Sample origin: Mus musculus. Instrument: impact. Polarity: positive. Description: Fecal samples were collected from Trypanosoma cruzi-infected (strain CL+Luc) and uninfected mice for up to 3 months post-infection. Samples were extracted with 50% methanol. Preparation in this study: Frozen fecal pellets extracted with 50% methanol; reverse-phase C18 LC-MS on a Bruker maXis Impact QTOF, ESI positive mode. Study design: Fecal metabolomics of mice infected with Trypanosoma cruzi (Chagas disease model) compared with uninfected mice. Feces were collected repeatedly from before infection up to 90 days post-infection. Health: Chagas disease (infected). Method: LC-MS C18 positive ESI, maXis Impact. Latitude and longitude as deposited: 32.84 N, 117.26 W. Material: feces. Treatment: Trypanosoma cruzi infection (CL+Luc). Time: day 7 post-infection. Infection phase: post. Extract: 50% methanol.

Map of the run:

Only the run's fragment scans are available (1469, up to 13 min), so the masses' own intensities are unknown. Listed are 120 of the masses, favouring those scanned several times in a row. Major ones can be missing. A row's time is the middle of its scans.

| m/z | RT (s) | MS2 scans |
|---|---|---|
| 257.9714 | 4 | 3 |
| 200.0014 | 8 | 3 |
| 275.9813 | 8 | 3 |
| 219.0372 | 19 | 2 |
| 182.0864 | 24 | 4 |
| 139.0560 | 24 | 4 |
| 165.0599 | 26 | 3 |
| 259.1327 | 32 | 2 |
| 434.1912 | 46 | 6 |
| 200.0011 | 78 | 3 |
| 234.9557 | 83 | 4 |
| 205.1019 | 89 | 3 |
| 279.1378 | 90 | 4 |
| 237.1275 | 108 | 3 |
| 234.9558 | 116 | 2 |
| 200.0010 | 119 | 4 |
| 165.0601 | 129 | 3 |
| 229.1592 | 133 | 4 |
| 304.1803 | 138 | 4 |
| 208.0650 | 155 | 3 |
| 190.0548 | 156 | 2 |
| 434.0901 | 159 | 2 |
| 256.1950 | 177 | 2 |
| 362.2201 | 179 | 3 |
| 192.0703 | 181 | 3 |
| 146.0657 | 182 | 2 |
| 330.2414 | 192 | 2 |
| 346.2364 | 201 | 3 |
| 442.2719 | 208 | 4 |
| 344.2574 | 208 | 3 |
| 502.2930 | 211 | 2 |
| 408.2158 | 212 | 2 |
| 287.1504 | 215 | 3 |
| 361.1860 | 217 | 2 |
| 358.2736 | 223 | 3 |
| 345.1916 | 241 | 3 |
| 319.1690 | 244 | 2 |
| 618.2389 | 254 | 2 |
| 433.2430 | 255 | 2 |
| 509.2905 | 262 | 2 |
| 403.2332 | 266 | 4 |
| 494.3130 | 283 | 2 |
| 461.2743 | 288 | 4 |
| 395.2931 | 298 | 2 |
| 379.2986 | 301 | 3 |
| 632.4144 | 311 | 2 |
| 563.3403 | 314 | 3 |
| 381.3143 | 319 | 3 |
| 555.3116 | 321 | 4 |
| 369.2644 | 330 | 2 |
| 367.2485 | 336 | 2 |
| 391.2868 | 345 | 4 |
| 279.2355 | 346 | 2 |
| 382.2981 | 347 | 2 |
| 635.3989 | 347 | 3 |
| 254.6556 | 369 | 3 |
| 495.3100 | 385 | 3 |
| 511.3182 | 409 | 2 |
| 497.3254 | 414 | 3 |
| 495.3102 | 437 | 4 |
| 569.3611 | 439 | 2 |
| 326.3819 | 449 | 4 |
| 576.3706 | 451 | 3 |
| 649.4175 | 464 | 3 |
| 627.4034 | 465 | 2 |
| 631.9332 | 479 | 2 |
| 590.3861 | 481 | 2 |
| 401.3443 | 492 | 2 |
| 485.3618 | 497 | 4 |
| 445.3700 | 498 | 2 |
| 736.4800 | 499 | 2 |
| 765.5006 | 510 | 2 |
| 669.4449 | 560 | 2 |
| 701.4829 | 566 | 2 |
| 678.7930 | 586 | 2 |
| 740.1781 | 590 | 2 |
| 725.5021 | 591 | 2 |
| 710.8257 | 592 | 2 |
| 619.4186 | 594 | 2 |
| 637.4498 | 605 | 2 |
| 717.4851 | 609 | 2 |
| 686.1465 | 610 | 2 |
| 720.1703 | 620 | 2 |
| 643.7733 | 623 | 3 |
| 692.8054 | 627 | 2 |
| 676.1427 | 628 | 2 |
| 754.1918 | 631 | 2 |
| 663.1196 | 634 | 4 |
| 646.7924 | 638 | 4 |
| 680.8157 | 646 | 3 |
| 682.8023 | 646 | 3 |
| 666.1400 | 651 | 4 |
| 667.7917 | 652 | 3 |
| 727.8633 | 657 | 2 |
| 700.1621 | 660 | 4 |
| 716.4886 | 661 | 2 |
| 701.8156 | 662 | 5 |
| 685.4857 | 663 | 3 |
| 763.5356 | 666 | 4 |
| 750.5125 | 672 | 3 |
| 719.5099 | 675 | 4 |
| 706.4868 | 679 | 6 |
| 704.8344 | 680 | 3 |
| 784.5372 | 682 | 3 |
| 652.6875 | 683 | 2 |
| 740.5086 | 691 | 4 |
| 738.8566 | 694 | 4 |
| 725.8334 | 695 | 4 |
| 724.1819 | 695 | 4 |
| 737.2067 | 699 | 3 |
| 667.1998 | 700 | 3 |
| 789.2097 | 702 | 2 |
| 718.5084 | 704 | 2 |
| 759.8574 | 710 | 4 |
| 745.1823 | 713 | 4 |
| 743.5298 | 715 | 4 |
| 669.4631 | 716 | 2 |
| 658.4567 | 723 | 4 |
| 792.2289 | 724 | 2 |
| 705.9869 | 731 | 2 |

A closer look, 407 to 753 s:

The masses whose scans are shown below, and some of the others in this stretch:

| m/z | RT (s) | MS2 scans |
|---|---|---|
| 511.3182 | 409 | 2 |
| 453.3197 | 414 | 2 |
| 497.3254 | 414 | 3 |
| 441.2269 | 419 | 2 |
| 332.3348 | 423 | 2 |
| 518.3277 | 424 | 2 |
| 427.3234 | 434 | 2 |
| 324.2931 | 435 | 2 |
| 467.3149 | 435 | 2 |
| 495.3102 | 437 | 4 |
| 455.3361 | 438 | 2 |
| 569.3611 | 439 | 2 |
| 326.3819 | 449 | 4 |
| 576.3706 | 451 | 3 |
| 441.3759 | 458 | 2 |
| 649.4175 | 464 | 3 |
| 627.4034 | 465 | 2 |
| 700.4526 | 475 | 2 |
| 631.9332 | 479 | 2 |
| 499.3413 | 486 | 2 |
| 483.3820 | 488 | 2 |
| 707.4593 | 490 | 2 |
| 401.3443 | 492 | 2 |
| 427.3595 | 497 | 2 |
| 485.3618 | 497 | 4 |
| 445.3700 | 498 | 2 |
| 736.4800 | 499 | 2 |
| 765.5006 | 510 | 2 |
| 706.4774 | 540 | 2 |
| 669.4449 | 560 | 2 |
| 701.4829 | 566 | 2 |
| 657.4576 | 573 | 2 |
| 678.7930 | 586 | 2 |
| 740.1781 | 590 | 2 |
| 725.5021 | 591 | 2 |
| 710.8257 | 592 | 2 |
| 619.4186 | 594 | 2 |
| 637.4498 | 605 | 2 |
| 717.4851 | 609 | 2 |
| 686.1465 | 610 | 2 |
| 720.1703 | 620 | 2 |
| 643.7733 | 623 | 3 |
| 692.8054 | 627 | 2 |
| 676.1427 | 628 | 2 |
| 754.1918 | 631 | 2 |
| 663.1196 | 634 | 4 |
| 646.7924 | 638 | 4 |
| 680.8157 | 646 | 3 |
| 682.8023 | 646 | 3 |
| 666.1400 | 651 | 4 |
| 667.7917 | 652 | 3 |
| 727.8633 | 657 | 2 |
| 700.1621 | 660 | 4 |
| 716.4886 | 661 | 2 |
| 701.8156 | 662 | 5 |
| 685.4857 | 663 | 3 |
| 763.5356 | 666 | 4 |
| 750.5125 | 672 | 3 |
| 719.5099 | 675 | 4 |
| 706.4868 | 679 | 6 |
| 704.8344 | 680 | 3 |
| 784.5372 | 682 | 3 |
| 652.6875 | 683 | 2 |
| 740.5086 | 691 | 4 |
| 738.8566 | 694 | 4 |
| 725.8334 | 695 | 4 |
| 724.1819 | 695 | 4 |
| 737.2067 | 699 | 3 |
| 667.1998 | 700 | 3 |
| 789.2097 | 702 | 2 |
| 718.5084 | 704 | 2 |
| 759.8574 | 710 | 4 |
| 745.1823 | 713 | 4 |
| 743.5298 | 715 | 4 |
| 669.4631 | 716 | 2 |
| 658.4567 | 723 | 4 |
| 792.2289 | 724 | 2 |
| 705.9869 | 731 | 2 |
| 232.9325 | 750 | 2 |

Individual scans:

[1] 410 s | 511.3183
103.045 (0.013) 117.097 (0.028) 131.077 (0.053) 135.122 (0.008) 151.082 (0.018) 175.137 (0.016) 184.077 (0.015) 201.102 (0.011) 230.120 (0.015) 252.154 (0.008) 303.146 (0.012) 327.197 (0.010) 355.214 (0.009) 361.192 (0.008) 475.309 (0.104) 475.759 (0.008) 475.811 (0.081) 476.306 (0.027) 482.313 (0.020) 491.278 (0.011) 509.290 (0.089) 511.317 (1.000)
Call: Ion formula C26H49NaO6P+; adduct and structure open. This ion alone may not settle the call.

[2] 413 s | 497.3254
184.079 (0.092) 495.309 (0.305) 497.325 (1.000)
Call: Tentative composition C29H46NaO5+. A better scan would help confirm this.

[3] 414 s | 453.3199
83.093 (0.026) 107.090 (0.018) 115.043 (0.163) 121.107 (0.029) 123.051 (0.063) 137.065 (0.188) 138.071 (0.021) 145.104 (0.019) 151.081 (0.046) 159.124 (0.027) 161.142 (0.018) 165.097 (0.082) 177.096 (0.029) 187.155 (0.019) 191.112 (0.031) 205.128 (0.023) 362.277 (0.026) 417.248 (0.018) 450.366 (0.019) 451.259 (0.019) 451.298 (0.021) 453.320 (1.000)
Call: Tentative composition C24H46NaO6+. A better scan would help confirm this.

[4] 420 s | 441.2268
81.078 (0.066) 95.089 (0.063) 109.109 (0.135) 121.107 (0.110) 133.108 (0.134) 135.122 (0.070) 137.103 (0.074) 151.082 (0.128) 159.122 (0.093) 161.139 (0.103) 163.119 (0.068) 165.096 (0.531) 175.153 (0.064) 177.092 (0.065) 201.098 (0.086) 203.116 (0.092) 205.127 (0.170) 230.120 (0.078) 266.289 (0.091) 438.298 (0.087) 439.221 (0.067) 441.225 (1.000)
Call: Ion formula C24H34NaO6+; adduct and structure open. A better scan would help confirm this. Much of the strong signal is not assigned to this ion.

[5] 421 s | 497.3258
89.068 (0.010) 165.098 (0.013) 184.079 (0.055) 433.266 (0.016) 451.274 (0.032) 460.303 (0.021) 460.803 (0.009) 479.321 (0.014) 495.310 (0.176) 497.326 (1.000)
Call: Tentative composition C29H46NaO5+. A better scan would help confirm this.

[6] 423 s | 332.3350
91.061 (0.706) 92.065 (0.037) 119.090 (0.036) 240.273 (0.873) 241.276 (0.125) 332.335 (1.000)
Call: Ion formula C23H42N+; adduct and structure open. A better scan would help confirm this. Much of the strong signal is not assigned to this ion.

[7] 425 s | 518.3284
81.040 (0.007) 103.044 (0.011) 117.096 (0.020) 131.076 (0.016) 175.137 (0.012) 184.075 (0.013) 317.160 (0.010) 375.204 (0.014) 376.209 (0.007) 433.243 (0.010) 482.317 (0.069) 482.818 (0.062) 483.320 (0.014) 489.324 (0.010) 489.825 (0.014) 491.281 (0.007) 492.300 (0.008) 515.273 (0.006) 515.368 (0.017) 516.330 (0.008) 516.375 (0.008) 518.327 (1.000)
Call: Tentative composition C26H49NO7P+. A better scan would help confirm this.

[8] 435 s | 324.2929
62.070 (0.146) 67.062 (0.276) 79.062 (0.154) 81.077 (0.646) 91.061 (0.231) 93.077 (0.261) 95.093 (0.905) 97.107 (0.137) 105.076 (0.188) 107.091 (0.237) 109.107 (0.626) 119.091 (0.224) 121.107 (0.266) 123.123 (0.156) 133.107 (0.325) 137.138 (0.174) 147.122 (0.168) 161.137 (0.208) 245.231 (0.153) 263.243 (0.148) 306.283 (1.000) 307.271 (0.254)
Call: Tentative composition C20H38NO2+. A better scan would help confirm this. Much of the strong signal is not assigned to this ion.

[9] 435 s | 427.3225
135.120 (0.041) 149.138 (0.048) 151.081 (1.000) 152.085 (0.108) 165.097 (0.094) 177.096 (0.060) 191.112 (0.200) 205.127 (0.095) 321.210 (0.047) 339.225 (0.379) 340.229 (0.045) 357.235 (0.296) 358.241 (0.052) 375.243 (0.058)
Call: Ion C28H43O3+, likely [M+H]+ of C28H42O3; structure open. Much of the strong signal is not assigned to this ion.

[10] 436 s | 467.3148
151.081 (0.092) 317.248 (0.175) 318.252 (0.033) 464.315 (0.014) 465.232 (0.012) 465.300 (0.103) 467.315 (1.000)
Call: Tentative composition C28H44NaO4+. A better scan would help confirm this.

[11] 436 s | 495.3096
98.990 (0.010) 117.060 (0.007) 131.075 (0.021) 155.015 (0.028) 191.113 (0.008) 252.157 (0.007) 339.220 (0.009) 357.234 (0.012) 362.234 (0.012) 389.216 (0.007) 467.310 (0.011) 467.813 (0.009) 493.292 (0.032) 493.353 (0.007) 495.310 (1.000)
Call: Ion formula C24H48O8P+; adduct and structure open. A better scan would help confirm this.

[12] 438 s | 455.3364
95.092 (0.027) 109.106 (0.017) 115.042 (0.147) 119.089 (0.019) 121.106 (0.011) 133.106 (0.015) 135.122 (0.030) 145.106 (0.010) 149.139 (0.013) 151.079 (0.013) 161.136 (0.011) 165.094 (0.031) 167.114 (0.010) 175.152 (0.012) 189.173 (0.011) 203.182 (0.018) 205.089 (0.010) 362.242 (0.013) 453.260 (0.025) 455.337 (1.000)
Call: Tentative composition C24H48NaO6+. A better scan would help confirm this.

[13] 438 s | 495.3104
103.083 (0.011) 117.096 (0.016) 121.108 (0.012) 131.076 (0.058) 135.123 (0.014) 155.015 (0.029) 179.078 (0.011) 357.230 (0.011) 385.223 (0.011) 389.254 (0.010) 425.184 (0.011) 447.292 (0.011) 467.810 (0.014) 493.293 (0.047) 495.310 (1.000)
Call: Ion formula C24H48O8P+; adduct and structure open. A better scan would help confirm this.

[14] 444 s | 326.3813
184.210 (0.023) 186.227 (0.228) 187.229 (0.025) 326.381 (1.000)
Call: Tentative composition C22H48N+. A better scan would help confirm this.

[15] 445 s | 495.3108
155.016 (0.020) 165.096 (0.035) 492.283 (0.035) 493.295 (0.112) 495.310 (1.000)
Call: Tentative composition C24H48O8P+. A better scan would help confirm this.

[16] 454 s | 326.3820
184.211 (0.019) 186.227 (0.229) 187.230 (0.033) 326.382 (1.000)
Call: Ion formula C22H48N+; adduct and structure open. A better scan would help confirm this.

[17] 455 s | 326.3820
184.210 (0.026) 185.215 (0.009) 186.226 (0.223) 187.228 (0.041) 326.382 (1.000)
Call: Ion formula C22H48N+; adduct and structure open. A better scan would help confirm this.

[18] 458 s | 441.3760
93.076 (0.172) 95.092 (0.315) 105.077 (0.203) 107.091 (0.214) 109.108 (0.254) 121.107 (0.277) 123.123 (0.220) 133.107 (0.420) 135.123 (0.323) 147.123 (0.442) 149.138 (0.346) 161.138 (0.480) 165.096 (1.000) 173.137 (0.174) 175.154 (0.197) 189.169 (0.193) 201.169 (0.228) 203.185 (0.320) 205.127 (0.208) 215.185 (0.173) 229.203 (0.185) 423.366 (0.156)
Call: Tentative composition C30H49O2+. Much of the strong signal is not assigned to this ion.

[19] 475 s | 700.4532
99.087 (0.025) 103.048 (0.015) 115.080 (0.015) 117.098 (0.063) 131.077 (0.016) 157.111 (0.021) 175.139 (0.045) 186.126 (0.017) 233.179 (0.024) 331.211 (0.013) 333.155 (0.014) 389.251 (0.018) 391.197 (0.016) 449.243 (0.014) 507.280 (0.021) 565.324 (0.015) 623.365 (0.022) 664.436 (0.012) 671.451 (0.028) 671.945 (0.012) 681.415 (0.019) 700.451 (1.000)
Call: Neutral losses: 2 H2O to 664.436. No formula scored well. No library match.

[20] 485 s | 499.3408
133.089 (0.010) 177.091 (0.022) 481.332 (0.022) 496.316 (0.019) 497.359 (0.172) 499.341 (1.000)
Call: Tentative composition C29H48NaO5+. A better scan would help confirm this.

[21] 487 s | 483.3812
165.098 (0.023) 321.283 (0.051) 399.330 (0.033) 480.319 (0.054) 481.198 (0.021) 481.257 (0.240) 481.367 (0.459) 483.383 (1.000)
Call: Tentative composition C30H52NaO3+. A better scan would help confirm this.

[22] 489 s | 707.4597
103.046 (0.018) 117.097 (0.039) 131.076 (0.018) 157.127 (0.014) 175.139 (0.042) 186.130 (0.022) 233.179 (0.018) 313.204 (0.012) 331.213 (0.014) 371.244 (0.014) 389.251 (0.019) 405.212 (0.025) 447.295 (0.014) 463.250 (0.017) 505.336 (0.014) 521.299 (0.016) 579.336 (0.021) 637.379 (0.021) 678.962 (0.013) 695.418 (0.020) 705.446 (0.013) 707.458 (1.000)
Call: Tentative composition C34H68NaO13+. A better scan would help confirm this.

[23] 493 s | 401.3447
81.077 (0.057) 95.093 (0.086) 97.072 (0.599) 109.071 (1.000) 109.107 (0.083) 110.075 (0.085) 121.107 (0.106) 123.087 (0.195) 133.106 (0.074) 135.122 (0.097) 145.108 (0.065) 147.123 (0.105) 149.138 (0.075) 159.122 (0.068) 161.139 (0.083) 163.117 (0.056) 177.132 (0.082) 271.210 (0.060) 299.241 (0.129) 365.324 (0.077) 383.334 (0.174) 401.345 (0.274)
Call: Ion C27H45O2+, likely [M+H]+ of C27H44O2; structure open. Much of the strong signal is not assigned to this ion.

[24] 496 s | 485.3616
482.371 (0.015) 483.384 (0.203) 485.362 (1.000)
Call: Ion formula C29H50NaO4+; adduct and structure open. This ion alone may not settle the call.

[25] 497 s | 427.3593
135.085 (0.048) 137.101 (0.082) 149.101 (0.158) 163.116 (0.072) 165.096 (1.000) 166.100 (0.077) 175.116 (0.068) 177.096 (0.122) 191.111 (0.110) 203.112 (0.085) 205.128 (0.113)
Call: Ion formula C29H47O2+; adduct and structure open. A better scan would help confirm this. Much of the strong signal is not assigned to this ion.

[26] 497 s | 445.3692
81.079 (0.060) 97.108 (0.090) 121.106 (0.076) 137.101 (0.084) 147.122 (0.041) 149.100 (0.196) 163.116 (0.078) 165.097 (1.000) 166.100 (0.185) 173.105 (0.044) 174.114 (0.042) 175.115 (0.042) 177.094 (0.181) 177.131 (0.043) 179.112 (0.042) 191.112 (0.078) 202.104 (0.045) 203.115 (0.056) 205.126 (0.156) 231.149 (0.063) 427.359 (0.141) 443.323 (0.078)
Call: Ion formula C29H49O3+; adduct and structure open. A better scan would help confirm this. Much of the strong signal is not assigned to this ion.

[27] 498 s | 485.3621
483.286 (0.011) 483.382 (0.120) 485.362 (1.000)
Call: Ion formula C29H50NaO4+; adduct and structure open. This ion alone may not settle the call.

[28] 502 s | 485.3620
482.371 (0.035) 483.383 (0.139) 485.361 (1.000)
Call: Ion formula C29H50NaO4+; adduct and structure open. This ion alone may not settle the call.

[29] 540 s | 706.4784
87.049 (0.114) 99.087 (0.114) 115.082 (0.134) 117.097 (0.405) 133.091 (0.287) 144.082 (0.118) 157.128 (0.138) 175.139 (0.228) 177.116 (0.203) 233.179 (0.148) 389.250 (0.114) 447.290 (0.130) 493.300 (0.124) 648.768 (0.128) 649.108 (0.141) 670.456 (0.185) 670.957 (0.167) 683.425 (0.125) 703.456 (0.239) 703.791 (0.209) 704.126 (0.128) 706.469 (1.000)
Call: Neutral losses: 2 H2O to 670.456. Fragments with one fitting formula: 144.082 C10H10N+. No formula scored well. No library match.

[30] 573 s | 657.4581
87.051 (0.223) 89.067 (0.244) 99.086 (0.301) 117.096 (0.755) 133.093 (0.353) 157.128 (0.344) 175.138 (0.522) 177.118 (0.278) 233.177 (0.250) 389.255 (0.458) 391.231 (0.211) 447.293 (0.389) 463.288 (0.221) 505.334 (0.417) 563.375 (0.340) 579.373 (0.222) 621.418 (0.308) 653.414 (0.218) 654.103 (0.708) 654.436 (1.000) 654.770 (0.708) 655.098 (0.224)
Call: Tentative composition C34H66NaO10+. This spectrum alone may not be enough to confirm it. Much of the strong signal is not assigned to this ion.

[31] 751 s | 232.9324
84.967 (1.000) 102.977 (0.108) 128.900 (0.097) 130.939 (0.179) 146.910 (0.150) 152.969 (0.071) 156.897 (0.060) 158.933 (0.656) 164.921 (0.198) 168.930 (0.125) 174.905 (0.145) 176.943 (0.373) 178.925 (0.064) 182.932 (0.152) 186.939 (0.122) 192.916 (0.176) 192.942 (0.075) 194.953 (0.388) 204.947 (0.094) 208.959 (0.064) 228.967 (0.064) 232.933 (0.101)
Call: Likely inorganic or metal-containing ion.

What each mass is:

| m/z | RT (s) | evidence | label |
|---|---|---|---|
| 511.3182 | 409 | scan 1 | probably C26H49NaO6P+ |
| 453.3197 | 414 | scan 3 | tentatively C24H46NaO6+ |
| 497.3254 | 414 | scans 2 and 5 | tentatively C29H46NaO5+ |
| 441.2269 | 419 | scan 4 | probably C24H34NaO6+ (the spectrum may be mixed) |
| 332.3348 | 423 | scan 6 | probably C23H42N+ (the spectrum may be mixed) |
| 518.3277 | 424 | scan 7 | tentatively C26H49NO7P+, in a PEG-type series, so probably a contaminant |
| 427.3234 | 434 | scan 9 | probably C28H42O3 [M+H]+ (the spectrum may be mixed) |
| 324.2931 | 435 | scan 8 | tentatively C20H38NO2+ (the spectrum may be mixed) |
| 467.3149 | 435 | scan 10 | tentatively C28H44NaO4+ |
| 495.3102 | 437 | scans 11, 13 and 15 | probably C24H48O8P+ |
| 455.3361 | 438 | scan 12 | tentatively C24H48NaO6+ |
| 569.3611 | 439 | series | likely a PEG-type polymer or detergent, one of a series with steps of C2H4O |
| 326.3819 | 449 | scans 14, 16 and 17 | tentatively C22H48N+ |
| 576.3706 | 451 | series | likely a PEG-type polymer or detergent, one of a series with steps of C2H4O |
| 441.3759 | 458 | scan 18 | tentatively C30H49O2+ (the spectrum may be mixed) |
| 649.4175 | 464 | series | likely a PEG-type polymer or detergent, one of a series with steps of C2H4O |
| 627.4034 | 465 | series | likely a PEG-type polymer or detergent, one of a series with steps of C2H4O |
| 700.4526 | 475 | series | likely a PEG-type polymer or detergent, one of a series with steps of C2H4O |
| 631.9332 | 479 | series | likely a PEG-type polymer or detergent, one of a series with steps of C2H4O |
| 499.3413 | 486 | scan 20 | tentatively C29H48NaO5+ |
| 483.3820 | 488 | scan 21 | tentatively C30H52NaO3+ |
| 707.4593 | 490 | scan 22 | tentatively C34H68NaO13+, in a PEG-type series, so probably a contaminant |
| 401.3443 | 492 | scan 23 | probably C27H44O2 [M+H]+ (the spectrum may be mixed) |
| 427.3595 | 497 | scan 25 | probably C29H47O2+ (the spectrum may be mixed) |
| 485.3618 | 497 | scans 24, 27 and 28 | probably C29H50NaO4+ |
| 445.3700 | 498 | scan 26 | probably C29H49O3+ (the spectrum may be mixed) |
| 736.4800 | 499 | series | likely a PEG-type polymer or detergent, one of a series with steps of C2H4O |
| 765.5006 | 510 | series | likely a PEG-type polymer or detergent, one of a series with steps of C2H4O |
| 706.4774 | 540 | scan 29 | unlabelled |
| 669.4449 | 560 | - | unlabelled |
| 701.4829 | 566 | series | likely a PEG-type polymer or detergent, one of a series with steps of C2H4O |
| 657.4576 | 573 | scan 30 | tentatively C34H66NaO10+ (the spectrum may be mixed), in a PEG-type series, so probably a contaminant |
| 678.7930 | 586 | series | likely a PEG-type polymer or detergent, one of a series with steps of C2H4O |
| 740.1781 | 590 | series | likely a PEG-type polymer or detergent, one of a series with steps of C2H4O |
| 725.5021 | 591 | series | likely a PEG-type polymer or detergent, one of a series with steps of C2H4O |
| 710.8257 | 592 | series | likely a PEG-type polymer or detergent, one of a series with steps of C2H4O |
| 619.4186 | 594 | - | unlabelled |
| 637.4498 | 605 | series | likely a PEG-type polymer or detergent, one of a series with steps of C2H4O |
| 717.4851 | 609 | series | likely a PEG-type polymer or detergent, one of a series with steps of C2H4O |
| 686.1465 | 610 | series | likely a PEG-type polymer or detergent, one of a series with steps of C2H4O |
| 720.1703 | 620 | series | likely a PEG-type polymer or detergent, one of a series with steps of C2H4O |
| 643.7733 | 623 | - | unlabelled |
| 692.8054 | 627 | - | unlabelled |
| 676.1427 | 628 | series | likely a PEG-type polymer or detergent, one of a series with steps of C2H4O |
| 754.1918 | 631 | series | likely a PEG-type polymer or detergent, one of a series with steps of C2H4O |
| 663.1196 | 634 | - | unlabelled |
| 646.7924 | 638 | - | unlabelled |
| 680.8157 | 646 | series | likely a PEG-type polymer or detergent, one of a series with steps of C2H4O |
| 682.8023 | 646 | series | likely a PEG-type polymer or detergent, one of a series with steps of C2H4O |
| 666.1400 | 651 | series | likely a PEG-type polymer or detergent, one of a series with steps of C2H4O |
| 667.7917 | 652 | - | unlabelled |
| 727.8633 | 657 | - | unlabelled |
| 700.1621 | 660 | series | likely a PEG-type polymer or detergent, one of a series with steps of C2H4O |
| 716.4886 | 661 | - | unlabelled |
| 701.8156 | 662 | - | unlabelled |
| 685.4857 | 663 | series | likely a PEG-type polymer or detergent, one of a series with steps of C2H4O |
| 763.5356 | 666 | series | likely a PEG-type polymer or detergent, one of a series with steps of C2H4O |
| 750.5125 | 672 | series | likely a PEG-type polymer or detergent, one of a series with steps of C2H4O |
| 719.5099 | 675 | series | likely a PEG-type polymer or detergent, one of a series with steps of C2H4O |
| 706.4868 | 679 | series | likely a PEG-type polymer or detergent, one of a series with steps of C2H4O |
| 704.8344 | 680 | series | likely a PEG-type polymer or detergent, one of a series with steps of C2H4O |
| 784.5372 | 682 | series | likely a PEG-type polymer or detergent, one of a series with steps of C2H4O |
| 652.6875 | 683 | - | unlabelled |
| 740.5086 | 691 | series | likely a PEG-type polymer or detergent, one of a series with steps of C2H4O |
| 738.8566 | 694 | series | likely a PEG-type polymer or detergent, one of a series with steps of C2H4O |
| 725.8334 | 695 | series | likely a PEG-type polymer or detergent, one of a series with steps of C2H4O |
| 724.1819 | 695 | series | likely a PEG-type polymer or detergent, one of a series with steps of C2H4O |
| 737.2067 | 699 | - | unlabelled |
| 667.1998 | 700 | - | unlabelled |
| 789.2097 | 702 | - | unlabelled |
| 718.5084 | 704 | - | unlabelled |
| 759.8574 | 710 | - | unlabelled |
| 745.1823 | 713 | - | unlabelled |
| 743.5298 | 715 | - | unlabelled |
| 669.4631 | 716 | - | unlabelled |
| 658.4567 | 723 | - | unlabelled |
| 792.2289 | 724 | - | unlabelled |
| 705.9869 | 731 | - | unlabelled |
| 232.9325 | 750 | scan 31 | probably an inorganic or metal-containing ion |